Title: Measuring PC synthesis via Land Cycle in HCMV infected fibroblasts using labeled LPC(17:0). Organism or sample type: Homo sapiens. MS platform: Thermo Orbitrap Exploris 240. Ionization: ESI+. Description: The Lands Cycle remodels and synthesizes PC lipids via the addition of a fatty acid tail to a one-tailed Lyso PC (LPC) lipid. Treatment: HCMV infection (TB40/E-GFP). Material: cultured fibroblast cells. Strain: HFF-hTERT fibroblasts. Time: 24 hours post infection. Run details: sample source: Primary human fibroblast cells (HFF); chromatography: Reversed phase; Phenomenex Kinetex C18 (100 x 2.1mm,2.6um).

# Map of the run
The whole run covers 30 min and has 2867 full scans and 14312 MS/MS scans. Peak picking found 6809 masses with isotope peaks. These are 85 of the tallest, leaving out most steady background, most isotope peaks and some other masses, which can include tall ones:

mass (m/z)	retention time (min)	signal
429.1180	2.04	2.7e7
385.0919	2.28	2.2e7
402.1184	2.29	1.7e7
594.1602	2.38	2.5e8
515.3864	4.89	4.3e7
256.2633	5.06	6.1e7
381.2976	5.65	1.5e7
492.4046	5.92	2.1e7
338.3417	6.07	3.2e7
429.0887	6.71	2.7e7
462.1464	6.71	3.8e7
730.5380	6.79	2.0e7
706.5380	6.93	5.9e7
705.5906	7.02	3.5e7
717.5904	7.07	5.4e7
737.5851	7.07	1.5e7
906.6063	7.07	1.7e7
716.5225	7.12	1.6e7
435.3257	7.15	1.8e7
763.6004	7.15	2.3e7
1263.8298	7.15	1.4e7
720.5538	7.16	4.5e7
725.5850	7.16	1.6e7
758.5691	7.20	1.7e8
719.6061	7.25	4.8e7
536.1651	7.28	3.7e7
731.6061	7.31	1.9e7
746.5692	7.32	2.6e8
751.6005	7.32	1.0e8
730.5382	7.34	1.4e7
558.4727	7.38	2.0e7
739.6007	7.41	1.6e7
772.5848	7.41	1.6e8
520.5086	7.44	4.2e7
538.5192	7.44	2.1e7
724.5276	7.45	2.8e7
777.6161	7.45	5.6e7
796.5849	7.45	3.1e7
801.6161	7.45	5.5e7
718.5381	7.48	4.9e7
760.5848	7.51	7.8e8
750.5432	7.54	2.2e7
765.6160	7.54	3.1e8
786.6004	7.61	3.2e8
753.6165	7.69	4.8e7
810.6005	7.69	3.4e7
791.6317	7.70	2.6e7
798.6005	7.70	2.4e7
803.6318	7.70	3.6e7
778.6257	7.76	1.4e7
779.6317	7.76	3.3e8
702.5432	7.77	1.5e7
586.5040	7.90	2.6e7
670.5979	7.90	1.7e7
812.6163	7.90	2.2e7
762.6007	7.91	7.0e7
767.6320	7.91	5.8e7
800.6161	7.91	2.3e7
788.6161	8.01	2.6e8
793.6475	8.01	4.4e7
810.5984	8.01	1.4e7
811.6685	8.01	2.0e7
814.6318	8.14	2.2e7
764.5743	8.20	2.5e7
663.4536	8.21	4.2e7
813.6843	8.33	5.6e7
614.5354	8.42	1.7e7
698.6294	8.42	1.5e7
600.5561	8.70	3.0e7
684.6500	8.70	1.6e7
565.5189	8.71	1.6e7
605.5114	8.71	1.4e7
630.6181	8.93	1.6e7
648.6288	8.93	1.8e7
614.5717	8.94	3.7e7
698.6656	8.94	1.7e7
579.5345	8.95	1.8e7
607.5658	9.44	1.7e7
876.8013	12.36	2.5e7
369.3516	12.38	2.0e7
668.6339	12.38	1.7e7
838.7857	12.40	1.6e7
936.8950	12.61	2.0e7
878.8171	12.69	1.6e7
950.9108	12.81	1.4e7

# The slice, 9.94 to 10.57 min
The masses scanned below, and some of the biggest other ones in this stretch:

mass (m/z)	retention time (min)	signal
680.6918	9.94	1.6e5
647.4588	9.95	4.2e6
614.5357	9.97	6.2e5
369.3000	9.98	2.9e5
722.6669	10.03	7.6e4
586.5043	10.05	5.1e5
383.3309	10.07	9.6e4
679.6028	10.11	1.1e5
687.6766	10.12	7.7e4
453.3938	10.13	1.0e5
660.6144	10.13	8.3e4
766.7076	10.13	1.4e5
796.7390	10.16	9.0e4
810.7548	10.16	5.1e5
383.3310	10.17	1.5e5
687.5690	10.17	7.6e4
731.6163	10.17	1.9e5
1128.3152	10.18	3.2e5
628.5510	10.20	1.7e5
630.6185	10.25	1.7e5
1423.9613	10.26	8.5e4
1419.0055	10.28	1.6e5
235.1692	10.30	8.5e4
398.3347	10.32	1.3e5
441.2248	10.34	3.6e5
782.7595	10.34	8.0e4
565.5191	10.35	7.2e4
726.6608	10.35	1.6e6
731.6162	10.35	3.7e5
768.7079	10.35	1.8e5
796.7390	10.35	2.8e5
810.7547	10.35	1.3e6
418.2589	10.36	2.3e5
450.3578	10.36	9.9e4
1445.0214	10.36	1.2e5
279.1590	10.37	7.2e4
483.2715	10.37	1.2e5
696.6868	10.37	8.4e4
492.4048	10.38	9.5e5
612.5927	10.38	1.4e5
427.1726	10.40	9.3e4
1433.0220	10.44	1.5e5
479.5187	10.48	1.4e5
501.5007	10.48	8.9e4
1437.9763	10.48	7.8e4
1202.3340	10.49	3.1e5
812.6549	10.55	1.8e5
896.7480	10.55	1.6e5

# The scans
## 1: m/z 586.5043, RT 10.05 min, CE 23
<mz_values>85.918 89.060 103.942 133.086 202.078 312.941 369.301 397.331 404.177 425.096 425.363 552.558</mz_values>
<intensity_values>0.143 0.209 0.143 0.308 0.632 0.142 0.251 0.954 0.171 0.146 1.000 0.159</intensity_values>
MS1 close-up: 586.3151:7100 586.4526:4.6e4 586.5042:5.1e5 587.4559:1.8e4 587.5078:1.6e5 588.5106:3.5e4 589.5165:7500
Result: Likely formula C34H64O6 ([M+NH4]+, ion C34H68NO6+). (p = 0.97). Class: Glycerolipids.
Peak formulas, by exact mass: 425.363: C26H49O4+; 397.331: C24H45O4+

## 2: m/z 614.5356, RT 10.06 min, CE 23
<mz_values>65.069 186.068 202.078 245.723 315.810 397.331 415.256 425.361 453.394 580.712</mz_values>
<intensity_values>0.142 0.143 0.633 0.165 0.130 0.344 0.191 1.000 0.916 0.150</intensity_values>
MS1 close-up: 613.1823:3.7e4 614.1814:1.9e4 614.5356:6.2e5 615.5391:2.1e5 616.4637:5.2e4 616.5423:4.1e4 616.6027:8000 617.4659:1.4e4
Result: Likely formula C36H68O6 ([M+NH4]+, ion C36H72NO6+). (p = 0.97). Class: Glycerolipids.
Peak formulas, by exact mass: 453.394: C28H53O4+; 425.361: C26H49O4+; 397.331: C24H45O4+

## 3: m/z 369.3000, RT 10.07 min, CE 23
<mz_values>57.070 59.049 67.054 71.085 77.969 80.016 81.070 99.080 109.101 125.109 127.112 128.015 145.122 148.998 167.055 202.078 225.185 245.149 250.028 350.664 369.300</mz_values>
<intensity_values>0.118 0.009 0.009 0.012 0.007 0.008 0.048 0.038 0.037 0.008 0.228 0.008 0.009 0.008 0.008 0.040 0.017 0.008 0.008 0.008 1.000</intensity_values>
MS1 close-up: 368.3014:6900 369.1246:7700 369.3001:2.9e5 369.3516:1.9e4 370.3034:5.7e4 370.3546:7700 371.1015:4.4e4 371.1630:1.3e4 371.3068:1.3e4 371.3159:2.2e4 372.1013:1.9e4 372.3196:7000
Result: The ion is C22H41O4+. Possibly formed in the source. (p = 1.00).
Peak formulas, by exact mass: 369.300: precursor; 225.185: C14H25O2+; 127.112: C8H15O+; 109.101: C8H13+; 99.080: C6H11O+; 81.070: C6H9+; 71.085: C5H11+; 59.049: C3H7O+; 57.070: C4H9+

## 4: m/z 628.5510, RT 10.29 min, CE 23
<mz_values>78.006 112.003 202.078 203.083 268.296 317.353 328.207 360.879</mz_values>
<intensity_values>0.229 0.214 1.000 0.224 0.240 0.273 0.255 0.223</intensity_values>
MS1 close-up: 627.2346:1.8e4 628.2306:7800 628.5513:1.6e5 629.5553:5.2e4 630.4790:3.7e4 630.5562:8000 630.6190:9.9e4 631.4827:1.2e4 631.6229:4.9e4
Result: Tentative composition C37H74NO6+.

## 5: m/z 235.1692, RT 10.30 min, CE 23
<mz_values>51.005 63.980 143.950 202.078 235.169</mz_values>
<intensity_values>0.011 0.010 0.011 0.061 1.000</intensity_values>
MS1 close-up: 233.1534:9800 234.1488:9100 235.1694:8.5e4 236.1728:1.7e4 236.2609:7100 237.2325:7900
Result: Tentative composition C15H23O2+. A better scan would help confirm this.

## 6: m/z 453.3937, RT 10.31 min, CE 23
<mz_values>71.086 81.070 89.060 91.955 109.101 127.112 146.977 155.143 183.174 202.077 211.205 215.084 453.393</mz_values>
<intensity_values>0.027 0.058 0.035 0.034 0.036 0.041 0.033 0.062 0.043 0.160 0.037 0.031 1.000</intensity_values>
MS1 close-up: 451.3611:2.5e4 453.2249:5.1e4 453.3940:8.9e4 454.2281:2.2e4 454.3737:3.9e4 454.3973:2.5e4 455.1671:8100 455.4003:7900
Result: Tentative composition C28H53O4+. Possibly formed in the source. (p = 0.68).
Peak formulas, by exact mass: 453.393: precursor; 211.205: C14H27O+; 183.174: C12H23O+; 155.143: C10H19O+; 127.112: C8H15O+; 109.101: C8H13+; 81.070: C6H9+; 71.086: C5H11+

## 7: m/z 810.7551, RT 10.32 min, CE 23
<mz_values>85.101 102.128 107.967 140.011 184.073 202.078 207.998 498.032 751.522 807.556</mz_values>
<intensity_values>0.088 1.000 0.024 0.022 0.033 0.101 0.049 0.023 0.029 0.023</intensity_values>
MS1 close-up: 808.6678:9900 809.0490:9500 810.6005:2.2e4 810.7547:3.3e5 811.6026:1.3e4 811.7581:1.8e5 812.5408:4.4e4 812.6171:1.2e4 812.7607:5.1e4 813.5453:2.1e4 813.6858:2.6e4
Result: Tentative composition C50H100NO6+. (p = 0.89).
Peak formulas, by exact mass: 85.101: C6H13+

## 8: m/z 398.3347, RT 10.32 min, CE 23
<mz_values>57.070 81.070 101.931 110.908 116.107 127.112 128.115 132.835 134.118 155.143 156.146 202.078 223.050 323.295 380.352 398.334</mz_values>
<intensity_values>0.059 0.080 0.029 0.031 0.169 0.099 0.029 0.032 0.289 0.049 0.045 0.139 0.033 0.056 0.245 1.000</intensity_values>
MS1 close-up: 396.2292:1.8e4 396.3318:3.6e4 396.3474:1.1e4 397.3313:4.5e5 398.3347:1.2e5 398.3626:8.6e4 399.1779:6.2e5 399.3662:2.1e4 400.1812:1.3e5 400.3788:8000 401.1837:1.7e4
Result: The ion is C24H45O4+. The selected precursor is its M+1 isotope peak.

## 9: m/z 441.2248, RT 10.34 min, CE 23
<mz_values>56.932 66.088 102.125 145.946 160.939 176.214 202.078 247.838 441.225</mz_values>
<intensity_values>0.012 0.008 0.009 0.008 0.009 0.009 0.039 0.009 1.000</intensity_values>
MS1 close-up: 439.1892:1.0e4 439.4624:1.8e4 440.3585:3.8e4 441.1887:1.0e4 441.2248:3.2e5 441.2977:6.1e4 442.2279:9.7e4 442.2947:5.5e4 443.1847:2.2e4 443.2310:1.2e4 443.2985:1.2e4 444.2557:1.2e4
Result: Tentative composition C24H34NaO6+. Another ion of the same compound would help confirm this.

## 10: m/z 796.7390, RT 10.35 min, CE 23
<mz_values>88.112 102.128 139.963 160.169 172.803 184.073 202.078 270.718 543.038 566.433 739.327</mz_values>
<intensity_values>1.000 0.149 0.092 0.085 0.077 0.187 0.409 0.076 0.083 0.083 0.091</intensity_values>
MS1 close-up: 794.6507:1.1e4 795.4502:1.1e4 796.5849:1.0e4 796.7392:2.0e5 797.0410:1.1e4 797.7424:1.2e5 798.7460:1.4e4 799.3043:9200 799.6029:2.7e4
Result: Tentative composition C49H98NO6+. (p = 0.87)

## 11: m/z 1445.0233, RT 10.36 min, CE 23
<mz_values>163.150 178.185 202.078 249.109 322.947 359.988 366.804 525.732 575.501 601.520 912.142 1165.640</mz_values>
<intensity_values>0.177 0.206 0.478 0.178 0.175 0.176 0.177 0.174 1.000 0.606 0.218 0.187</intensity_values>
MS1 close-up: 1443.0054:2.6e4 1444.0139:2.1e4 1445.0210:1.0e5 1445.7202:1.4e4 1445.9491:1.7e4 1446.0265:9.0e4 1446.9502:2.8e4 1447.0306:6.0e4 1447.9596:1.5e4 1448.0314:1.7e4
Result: The ion is C79H148NO17P2+. A better scan would help confirm this. Some main peaks are unassigned, so the spectrum may be mixed.

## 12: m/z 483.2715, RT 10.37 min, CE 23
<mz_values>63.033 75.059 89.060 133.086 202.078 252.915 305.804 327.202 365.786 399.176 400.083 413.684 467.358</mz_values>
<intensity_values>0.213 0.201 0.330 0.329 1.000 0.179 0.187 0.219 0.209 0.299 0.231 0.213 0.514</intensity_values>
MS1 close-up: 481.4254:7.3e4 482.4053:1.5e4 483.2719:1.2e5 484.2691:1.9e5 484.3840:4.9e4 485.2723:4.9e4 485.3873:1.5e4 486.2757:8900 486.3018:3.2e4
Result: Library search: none. No formula scored well.

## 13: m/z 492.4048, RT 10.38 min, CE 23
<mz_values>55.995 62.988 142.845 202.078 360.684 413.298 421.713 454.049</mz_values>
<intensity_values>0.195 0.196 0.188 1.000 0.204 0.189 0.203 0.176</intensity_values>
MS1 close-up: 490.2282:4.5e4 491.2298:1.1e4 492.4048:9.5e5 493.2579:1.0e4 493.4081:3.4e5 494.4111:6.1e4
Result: Tentative composition C30H54NO4+. A better scan would help confirm this. Some main peaks are unassigned, so the spectrum may be mixed.

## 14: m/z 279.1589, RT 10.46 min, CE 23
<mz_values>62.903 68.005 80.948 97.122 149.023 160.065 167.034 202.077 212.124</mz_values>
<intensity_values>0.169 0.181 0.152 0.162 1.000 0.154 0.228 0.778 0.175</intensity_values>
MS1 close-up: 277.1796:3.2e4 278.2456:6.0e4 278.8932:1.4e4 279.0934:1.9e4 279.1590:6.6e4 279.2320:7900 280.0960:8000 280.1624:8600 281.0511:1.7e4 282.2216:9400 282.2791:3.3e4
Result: The ion is C16H23O4+. A better scan would help confirm this.

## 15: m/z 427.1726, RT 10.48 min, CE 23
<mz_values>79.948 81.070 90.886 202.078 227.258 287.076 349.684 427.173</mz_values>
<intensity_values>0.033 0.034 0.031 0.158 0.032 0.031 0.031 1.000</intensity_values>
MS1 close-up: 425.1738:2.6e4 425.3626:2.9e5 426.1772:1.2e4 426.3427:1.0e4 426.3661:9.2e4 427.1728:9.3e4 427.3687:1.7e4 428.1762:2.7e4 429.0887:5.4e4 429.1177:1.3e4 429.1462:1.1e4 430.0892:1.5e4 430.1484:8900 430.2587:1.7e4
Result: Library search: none. Candidate ion formulas, none certain: C19H32KO8+ 0.12.

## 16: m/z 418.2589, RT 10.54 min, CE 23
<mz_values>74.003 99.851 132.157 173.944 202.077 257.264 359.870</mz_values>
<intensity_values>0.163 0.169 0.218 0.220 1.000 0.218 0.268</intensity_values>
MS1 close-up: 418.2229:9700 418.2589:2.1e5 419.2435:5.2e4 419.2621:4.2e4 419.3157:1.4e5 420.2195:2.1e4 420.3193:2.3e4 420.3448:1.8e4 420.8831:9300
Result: Tentative composition C24H36NO5+. Another ion of the same compound would help confirm this. (p = 0.75)

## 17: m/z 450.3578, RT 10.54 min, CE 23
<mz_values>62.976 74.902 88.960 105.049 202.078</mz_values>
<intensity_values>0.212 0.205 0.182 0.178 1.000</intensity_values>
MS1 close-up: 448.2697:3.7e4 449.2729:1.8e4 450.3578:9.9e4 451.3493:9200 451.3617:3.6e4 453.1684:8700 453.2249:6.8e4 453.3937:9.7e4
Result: Tentative composition C27H48NO4+.

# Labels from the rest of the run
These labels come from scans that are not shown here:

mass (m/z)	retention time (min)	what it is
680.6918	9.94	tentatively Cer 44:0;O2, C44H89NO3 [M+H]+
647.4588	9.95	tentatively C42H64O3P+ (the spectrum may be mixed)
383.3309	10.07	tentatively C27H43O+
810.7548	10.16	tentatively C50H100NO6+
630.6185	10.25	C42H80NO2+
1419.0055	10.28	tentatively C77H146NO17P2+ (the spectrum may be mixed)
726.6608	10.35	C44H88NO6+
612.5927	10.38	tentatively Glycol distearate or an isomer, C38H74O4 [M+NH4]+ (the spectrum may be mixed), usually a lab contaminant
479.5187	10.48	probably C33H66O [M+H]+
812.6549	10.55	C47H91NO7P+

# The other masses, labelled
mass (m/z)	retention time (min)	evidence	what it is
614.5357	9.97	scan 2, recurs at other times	probably C36H68O6 [M+NH4]+ (perhaps background, or a peak's tail)
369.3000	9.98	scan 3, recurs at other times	C22H41O4+ (perhaps background, or a peak's tail)
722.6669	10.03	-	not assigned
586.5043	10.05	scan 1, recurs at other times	probably C34H64O6 [M+NH4]+ (perhaps background, or a peak's tail)
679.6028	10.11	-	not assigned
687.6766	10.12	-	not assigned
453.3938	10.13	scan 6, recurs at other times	tentatively C28H53O4+ (perhaps background, or a peak's tail)
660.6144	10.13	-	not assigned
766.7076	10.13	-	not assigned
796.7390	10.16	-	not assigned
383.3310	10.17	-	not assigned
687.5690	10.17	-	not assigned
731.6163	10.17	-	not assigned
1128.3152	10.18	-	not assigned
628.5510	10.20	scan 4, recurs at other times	tentatively C37H74NO6+ (perhaps background, or a peak's tail)
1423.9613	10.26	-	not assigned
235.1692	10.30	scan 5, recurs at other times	tentatively C15H23O2+ (perhaps background, or a peak's tail)
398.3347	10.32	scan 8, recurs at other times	perhaps an isotope peak of C24H45O4+ (perhaps background, or a peak's tail)
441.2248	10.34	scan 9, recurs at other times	tentatively C24H34NaO6+ (perhaps background, or a peak's tail)
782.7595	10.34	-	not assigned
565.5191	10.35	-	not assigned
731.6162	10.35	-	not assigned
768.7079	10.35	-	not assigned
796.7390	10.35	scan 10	tentatively C49H98NO6+
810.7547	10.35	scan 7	tentatively C50H100NO6+
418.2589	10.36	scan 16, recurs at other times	tentatively C24H36NO5+ (perhaps background, or a peak's tail)
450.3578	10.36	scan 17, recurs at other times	tentatively C27H48NO4+ (perhaps background, or a peak's tail)
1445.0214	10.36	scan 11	probably C79H148NO17P2+ (the spectrum may be mixed)
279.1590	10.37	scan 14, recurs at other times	probably C16H23O4+ (perhaps background, or a peak's tail)
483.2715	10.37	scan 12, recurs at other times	not assigned (perhaps background, or a peak's tail)
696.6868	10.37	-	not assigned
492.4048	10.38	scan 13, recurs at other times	tentatively C30H54NO4+ (the spectrum may be mixed) (perhaps background, or a peak's tail)
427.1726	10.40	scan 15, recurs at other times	not assigned (perhaps background, or a peak's tail)
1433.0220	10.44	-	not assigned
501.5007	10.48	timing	probably [M+Na]+ of the molecule that gives 479.5187 (C33H66O)
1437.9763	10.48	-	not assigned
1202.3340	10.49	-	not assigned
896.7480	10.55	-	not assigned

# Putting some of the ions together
- At 10.48 min, 2 masses probably come from one molecule, C33H66O: 479.5187 [M+H]+ and 501.5007 [M+Na]+.